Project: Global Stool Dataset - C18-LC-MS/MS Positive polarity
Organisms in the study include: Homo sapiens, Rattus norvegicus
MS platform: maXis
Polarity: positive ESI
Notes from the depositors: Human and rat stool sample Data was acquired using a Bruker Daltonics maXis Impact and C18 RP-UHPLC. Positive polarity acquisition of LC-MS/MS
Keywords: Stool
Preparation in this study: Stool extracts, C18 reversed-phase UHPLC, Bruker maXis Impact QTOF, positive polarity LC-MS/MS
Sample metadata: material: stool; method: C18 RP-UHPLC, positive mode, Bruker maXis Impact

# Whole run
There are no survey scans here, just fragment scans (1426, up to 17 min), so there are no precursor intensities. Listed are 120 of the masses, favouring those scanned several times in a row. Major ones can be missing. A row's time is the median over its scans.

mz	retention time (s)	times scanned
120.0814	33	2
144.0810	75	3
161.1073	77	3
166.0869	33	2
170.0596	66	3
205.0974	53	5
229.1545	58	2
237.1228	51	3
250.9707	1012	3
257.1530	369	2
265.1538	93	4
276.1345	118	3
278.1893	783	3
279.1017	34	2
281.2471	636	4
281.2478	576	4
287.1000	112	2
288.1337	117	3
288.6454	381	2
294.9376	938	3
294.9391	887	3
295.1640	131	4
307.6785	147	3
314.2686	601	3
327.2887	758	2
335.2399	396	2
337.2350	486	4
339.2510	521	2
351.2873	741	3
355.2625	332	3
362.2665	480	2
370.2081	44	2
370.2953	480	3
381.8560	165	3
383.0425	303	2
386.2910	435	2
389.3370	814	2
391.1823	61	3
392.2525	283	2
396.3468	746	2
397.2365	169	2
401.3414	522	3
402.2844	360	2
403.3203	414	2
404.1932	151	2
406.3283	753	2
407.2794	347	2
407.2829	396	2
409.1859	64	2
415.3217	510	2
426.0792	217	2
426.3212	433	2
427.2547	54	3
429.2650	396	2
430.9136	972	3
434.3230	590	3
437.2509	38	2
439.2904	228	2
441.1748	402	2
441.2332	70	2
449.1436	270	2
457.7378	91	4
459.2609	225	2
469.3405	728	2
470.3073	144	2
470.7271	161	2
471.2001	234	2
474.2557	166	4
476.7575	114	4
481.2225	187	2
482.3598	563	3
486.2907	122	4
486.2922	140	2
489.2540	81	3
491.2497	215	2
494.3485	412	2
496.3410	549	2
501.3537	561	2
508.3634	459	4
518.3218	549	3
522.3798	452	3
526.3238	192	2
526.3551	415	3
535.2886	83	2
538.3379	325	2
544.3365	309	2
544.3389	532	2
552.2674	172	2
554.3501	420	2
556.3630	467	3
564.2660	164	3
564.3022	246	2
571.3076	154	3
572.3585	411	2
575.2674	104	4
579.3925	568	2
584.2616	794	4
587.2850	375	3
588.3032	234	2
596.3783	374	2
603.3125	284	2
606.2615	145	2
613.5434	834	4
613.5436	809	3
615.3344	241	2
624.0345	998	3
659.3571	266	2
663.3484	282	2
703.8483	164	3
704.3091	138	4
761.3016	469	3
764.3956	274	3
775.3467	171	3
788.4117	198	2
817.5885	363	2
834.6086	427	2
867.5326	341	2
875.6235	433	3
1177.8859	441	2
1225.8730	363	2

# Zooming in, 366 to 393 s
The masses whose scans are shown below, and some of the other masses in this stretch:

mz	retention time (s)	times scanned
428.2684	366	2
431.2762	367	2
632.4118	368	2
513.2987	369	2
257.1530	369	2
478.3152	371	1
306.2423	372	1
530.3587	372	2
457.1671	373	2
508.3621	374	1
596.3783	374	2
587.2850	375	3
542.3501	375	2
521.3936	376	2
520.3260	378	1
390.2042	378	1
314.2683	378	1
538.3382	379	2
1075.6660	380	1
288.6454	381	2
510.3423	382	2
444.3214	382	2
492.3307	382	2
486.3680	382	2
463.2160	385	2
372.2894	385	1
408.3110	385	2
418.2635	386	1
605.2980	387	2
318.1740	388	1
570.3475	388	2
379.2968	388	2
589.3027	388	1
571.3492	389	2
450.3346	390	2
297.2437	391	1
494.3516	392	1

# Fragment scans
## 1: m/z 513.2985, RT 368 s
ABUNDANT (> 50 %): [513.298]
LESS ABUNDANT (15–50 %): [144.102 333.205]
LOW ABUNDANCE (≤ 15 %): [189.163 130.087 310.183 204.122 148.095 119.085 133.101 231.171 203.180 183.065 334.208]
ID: Tentative composition C26H45N2O6S+.
Ranked candidates for C26H44N2O6S [M+H]+:
- CCCCCCCC=CC=CC=CC(CC(=O)OC(CC(=O)[O-])C[N+](C)(C)C)SCC(N)C(=O)O (in silico) (0.15)
- other (0.85)

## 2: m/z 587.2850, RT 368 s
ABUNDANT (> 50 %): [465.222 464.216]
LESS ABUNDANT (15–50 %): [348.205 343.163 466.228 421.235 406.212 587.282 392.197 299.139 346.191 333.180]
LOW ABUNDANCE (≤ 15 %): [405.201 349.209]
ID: Ion C33H39N4O6+, likely [M+H]+ of C33H38N4O6; structure open. Class: Tetrapyrroles and derivatives.
Ranked candidates for C33H38N4O6 [M+H]+:
- C=CC1=C(C)C(Cc2[nH]c(C=c3[nH]c(=CC4=NC(=O)C(C)C4=CC)c(C)c3CCC(=O)O)c(CCC(=O)O)c2C)NC1=O (0.22)
- other (0.78)

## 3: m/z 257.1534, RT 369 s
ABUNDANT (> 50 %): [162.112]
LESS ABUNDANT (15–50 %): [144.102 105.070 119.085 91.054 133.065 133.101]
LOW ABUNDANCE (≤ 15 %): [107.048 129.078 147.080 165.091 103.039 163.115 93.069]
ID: By mass alone: 133.101 C10H13+, 119.085 C9H11+, 105.070 C8H9+, 91.054 C7H7+. Possible markers: 91.054 (benzyl or tropylium).

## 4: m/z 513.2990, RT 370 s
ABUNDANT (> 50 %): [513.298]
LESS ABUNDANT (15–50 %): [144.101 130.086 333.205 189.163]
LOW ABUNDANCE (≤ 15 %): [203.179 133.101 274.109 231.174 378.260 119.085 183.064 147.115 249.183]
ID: By mass alone: 133.101 C10H13+.

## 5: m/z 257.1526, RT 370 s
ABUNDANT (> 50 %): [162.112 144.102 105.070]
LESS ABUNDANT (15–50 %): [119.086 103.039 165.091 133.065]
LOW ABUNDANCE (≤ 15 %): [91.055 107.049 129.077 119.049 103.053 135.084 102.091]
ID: By mass alone: 119.086 C9H11+, 105.070 C8H9+, 91.055 C7H7+.

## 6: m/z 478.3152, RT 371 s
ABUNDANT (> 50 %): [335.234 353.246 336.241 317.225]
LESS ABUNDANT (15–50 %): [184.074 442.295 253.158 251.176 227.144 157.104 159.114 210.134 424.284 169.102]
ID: Precursor loses 2 H2O to 442.295, 3 H2O to 424.284. By mass alone: 169.102 C13H13+.

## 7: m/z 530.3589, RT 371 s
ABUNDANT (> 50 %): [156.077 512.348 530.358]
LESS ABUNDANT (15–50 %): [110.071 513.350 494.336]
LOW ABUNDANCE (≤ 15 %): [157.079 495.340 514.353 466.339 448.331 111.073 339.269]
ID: Precursor loses H2O to 512.348, 2 H2O to 494.336. Likely His-DCA, CC(CCC(=O)NC(Cc1cnc[nH]1)C(=O)O)C1CCC2C3CCC4CC(O)CCC4(C)C3CC(O)C12C or a close isomer (C30H47N3O5, [M+H]+). Class: Steroids and steroid derivatives.

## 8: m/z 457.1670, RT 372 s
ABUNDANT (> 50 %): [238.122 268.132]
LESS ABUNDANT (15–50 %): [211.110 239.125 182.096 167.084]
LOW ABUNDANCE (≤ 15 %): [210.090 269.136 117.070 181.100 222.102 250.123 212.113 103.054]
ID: By mass alone: 117.070 C9H9+.

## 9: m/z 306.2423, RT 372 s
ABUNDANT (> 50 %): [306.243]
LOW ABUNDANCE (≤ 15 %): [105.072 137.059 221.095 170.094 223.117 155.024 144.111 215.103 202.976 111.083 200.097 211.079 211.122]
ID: Tentative composition C19H32NO2+.

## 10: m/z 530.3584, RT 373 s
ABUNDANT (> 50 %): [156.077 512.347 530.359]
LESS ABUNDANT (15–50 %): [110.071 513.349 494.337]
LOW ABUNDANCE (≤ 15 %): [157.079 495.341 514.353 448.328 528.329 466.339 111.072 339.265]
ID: Precursor loses H2O to 512.347, 2 H2O to 494.337. Likely His-DCA, CC(CCC(=O)NC(Cc1cnc[nH]1)C(=O)O)C1CCC2C3CCC4CC(O)CCC4(C)C3CC(O)C12C or a close isomer (C30H47N3O5, [M+H]+). Class: Steroids and steroid derivatives.

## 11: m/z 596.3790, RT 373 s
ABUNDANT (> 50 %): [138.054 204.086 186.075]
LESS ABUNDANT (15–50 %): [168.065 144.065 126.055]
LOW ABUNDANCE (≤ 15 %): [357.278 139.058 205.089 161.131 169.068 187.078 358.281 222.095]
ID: [M+H]+ of C32H53NO9; a weak lead is CC(=O)NC1C(OC2CC3C4CCC(C(C)CCC(=O)O)C4(C)CCC3C3(C)CCC(O)CC23)OC(CO)C(O)C1O or something close to it. Class: Steroids and steroid derivatives.
Ranked candidates for C32H53NO9 [M+H]+:
- CC(=O)NC1C(OC2CC3C4CCC(C(C)CCC(=O)O)C4(C)CCC3C3(C)CCC(O)CC23)OC(CO)C(O)C1O (0.11)
- CC(=O)NC1C(OC2CCC3(C)C(C2)CC(O)C2C3CCC3(C)C(C(C)CCC(=O)O)CCC23)OC(CO)C(O)C1O (0.08)
- CC(=O)NC1C(OC2CC3CC(O)CCC3(C)C3CCC4(C)C(C(C)CCC(=O)O)CCC4C23)OC(CO)C(O)C1O (0.05)
- CC(=O)NC1C(OC2CCC3(C)C(CCC4C3CC(O)C3(C)C(C(C)CCC(=O)O)CCC43)C2)OC(CO)C(O)C1O (0.05)
- CC(=O)NC1C(OC2CCC3(C)C(C2)C(O)CC2C4CCC(C(C)CCC(=O)O)C4(C)CCC23)OC(CO)C(O)C1O (0.04)
- other (0.67)

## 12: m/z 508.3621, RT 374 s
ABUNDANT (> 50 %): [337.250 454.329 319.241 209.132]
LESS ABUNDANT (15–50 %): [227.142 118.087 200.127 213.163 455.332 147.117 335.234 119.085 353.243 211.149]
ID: Tentative: Val-CA (C29H49NO6, [M+H]+), CC(C)C(NC(=O)CCC(C)C1CCC2C3C(O)CC4CC(O)CCC4(C)C3CC(O)C12C)C(=O)O, or a close isomer.

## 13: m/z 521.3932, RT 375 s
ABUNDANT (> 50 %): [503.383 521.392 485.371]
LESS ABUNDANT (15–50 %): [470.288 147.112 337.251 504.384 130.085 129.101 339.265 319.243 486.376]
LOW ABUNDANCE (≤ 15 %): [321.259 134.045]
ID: Precursor loses H2O to 503.383, 2 H2O to 485.371. Likely Lys-CDCA, CC(CCC(=O)NC(CCCCN)C(=O)O)C1CCC2C3C(O)CC4CC(O)CCC4(C)C3CCC12C or a close isomer (C30H52N2O5, [M+H]+). Class: Steroids and steroid derivatives.

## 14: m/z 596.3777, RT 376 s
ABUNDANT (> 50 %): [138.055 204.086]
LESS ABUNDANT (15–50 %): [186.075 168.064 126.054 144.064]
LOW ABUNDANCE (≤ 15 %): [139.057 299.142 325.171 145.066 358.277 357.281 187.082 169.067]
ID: [M+H]+ of C32H53NO9; a weak lead is CC(=O)NC1C(OC2CC3C4CCC(C(C)CCC(=O)O)C4(C)CCC3C3(C)CCC(O)CC23)OC(CO)C(O)C1O or something close to it. Class: Steroids and steroid derivatives.
Ranked candidates for C32H53NO9 [M+H]+:
- CC(=O)NC1C(OC2CC3C4CCC(C(C)CCC(=O)O)C4(C)CCC3C3(C)CCC(O)CC23)OC(CO)C(O)C1O (0.11)
- CC(=O)NC1C(OC2CCC3(C)C(C2)CC(O)C2C3CCC3(C)C(C(C)CCC(=O)O)CCC23)OC(CO)C(O)C1O (0.08)
- CC(=O)NC1C(OC2CC3CC(O)CCC3(C)C3CCC4(C)C(C(C)CCC(=O)O)CCC4C23)OC(CO)C(O)C1O (0.05)
- CC(=O)NC1C(OC2CCC3(C)C(CCC4C3CC(O)C3(C)C(C(C)CCC(=O)O)CCC43)C2)OC(CO)C(O)C1O (0.05)
- CC(=O)NC1C(OC2CCC3(C)C(C2)C(O)CC2C4CCC(C(C)CCC(=O)O)C4(C)CCC23)OC(CO)C(O)C1O (0.04)
- other (0.67)

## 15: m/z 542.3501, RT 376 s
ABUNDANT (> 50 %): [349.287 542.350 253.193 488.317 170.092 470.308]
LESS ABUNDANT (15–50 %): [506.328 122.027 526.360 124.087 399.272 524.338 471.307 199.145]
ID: Ion C29H52NO6S+, likely [M+H]+ of C29H51NO6S; structure open. Class: Steroids and steroid derivatives.

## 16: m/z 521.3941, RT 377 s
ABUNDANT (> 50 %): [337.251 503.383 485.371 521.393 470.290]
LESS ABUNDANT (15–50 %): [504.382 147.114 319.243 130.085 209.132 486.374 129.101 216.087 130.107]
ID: Precursor loses H2O to 503.383, 2 H2O to 485.371. The ion is C30H53N2O5+. This scan alone may not settle the call.

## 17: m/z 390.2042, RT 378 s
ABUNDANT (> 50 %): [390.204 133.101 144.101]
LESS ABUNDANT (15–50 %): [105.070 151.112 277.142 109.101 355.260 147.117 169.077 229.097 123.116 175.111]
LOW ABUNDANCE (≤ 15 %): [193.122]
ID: By mass alone: 147.117 C11H15+, 133.101 C10H13+, 109.101 C8H13+, 105.070 C8H9+. Tentative formulas, best first: C18H33NO6P+ 0.13.

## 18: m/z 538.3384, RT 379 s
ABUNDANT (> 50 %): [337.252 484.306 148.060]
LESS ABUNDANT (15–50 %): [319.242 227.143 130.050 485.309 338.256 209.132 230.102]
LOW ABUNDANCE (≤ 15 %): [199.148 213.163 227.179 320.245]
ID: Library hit: Glu-CA; C29H47NO8; [M+H]+; C12(C)CCC(O)CC1CC(O)C1C2CC(O)C2(C)C(C(C)CCC(=O)NC(CCC(=O)O)C(=O)O)CCC12.

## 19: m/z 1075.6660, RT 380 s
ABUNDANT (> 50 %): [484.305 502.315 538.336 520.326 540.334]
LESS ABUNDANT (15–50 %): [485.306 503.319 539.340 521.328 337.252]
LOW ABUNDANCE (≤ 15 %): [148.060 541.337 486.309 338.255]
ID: Comes out with scan 18, and together they fit one molecule, C29H47NO8, as [M+H]+ there and [2M+H]+ here. The ion is then C58H95N2O16+.

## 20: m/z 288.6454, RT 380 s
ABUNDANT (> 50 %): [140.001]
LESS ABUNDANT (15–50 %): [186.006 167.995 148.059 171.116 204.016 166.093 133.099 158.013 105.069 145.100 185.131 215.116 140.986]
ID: Not annotated.

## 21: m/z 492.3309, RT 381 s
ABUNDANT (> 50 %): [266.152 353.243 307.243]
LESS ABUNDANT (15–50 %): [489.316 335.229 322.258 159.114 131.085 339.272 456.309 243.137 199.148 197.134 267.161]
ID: Precursor loses 2 H2O to 456.309. Tentative composition C28H46NO6+.

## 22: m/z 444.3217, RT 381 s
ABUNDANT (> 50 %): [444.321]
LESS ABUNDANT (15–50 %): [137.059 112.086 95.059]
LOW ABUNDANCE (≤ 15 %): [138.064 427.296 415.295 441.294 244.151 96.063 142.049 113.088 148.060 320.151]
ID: Precursor loses NH3 to 427.296. Tentative composition C26H42N3O3+.

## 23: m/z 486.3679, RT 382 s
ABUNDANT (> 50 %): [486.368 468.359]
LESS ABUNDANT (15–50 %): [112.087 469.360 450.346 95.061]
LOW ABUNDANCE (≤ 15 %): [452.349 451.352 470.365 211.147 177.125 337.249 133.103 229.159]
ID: Ion C29H48N3O3+, likely [M+H]+ of C29H47N3O3; structure open. Class: Steroids and steroid derivatives.
Ranked candidates for C29H47N3O3 [M+H]+:
- CC(CCC(=O)NCCc1cnc[nH]1)C1CCC2C3CC(O)C4CC(O)CCC4(C)C3CCC12C (in silico) (0.10)
- other (0.90)

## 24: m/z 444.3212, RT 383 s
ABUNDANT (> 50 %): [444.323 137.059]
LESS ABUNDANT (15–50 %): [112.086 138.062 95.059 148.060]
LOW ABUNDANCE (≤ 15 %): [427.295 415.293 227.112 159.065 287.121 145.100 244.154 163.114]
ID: Precursor loses NH3 to 427.295. Tentative composition C26H42N3O3+. This scan alone may not settle the call.

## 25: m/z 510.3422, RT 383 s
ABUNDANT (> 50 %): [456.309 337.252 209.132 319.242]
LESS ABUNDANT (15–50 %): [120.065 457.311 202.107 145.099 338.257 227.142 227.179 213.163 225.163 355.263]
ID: [M+H]+ of C28H47NO7. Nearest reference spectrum Thr-CA, CC(O)C(NC(=O)CCC(C)C1CCC2C3C(O)CC4CC(O)CCC4(C)C3CC(O)C12C)C(=O)O; the fit is partial, so an isomer is as likely.

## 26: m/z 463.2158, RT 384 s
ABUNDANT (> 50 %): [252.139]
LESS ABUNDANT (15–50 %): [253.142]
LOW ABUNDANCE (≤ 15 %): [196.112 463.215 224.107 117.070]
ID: Best structure, with high confidence: desmethyl loperamide, CNC(=O)C(CCN1CCC(O)(c2ccc(Cl)cc2)CC1)(c1ccccc1)c1ccccc1 (C28H31ClN2O2, [M+H]+). Class: Benzene and substituted derivatives.
Ranked candidates for C28H31ClN2O2 [M+H]+:
- desmethyl loperamide, CNC(=O)C(CCN1CCC(O)(c2ccc(Cl)cc2)CC1)(c1ccccc1)c1ccccc1 (0.99)
- other (0.01)

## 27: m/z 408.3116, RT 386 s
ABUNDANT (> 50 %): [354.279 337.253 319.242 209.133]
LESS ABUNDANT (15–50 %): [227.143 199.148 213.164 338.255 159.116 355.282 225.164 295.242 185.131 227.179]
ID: Precursor loses 3 H2O to 354.279. [M+H]+ of C24H41NO4; a weak lead is CC(CCC(N)=O)C1CCC2C3C(O)CC4CC(O)CCC4(C)C3CC(O)C12C or something close to it. Class: Steroids and steroid derivatives.
Ranked candidates for C24H41NO4 [M+H]+:
- CC(CCC(N)=O)C1CCC2C3C(O)CC4CC(O)CCC4(C)C3CC(O)C12C (0.43)
- CC(CCC(=O)O)C1CCC2C3C(O)CC4CC(N)CCC4(C)C3CC(O)C12C (0.05)
- other (0.52)

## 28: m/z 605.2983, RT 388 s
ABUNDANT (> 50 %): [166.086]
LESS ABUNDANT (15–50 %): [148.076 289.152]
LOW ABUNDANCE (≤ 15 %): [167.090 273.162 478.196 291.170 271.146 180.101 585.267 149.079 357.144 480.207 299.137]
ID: Ion C33H41N4O7+, likely [M+H]+ of C33H40N4O7; structure open. Class: Tetrapyrroles and derivatives.

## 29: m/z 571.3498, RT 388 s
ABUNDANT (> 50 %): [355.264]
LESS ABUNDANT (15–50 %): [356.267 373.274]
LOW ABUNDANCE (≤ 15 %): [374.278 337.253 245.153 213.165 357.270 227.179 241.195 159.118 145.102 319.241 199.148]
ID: The ion is C30H51O10+. Much of the strong signal is not assigned to this ion.

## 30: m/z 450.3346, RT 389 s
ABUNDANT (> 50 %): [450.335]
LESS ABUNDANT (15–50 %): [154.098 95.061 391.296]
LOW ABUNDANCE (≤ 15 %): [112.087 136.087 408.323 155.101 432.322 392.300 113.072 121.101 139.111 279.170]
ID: Precursor loses H2O to 432.322, C2H2O to 408.323. Tentative composition C25H44N3O4+.

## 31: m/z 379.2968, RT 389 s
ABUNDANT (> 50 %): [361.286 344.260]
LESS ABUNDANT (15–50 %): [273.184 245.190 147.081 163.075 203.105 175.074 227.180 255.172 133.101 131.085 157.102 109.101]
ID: Precursor loses H2O to 361.286, H2O + NH3 to 344.260. Ion C22H39N2O3+, likely [M+H]+ of C22H38N2O3; structure open.

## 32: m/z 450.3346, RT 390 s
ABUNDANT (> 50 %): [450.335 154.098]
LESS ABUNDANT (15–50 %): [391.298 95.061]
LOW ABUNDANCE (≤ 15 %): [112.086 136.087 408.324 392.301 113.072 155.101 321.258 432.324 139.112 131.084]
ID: Precursor loses C2H2O to 408.324. Tentative composition C25H44N3O4+.

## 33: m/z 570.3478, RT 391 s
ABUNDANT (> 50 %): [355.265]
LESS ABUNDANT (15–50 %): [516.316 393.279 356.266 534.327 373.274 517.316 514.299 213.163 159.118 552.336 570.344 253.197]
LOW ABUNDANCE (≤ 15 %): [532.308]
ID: Precursor loses H2O to 552.336, 2 H2O to 534.327, 3 H2O to 516.316. Tentative composition C30H52NO7S+.

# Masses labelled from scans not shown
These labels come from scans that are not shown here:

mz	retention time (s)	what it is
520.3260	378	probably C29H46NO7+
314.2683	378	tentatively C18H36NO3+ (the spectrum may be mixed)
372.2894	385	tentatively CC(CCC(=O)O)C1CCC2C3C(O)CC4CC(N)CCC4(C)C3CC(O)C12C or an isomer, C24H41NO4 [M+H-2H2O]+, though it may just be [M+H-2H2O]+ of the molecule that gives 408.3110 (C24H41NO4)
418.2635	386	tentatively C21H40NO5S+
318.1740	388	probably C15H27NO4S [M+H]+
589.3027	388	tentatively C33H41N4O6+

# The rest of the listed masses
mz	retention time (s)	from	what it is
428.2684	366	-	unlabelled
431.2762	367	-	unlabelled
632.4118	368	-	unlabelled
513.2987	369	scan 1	tentatively C26H45N2O6S+
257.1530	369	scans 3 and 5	unlabelled
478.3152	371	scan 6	unlabelled
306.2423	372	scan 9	tentatively C19H32NO2+
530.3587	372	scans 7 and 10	likely His-DCA or an isomer, C30H47N3O5 [M+H]+
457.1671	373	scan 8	unlabelled
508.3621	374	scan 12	tentatively Val-CA or an isomer, C29H49NO6 [M+H]+
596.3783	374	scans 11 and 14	tentatively CC(=O)NC1C(OC2CC3C4CCC(C(C)CCC(=O)O)C4(C)CCC3C3(C)CCC(O)CC23)OC(CO)C(O)C1O or an isomer, C32H53NO9 [M+H]+
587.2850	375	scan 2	probably C33H38N4O6 [M+H]+
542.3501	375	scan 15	probably C29H51NO6S [M+H]+
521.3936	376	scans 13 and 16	likely Lys-CDCA or an isomer, C30H52N2O5 [M+H]+
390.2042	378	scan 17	unlabelled
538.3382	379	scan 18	putatively Glu-CA, C29H47NO8 [M+H]+
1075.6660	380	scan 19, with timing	probably [2M+H]+ of the molecule that gives 538.3382 (putatively Glu-CA)
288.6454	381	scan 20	unlabelled
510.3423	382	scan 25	tentatively Thr-CA or an isomer, C28H47NO7 [M+H]+
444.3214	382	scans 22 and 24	tentatively C26H42N3O3+
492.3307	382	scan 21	tentatively C28H46NO6+
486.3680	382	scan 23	probably C29H47N3O3 [M+H]+
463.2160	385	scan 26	desmethyl loperamide, C28H31ClN2O2 [M+H]+
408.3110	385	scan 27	tentatively CC(CCC(N)=O)C1CCC2C3C(O)CC4CC(O)CCC4(C)C3CC(O)C12C or an isomer, C24H41NO4 [M+H]+
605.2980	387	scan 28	probably C33H40N4O7 [M+H]+
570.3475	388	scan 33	tentatively C30H52NO7S+
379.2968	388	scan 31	probably C22H38N2O3 [M+H]+
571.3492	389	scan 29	probably C30H51O10+ (the spectrum may be mixed)
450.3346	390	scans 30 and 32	tentatively C25H44N3O4+
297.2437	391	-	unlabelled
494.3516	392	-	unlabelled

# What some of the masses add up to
- At 379 s, 2 masses probably come from one molecule, putatively Glu-CA (C29H47NO8): 538.3382 [M+H]+ and 1075.6660 [2M+H]+.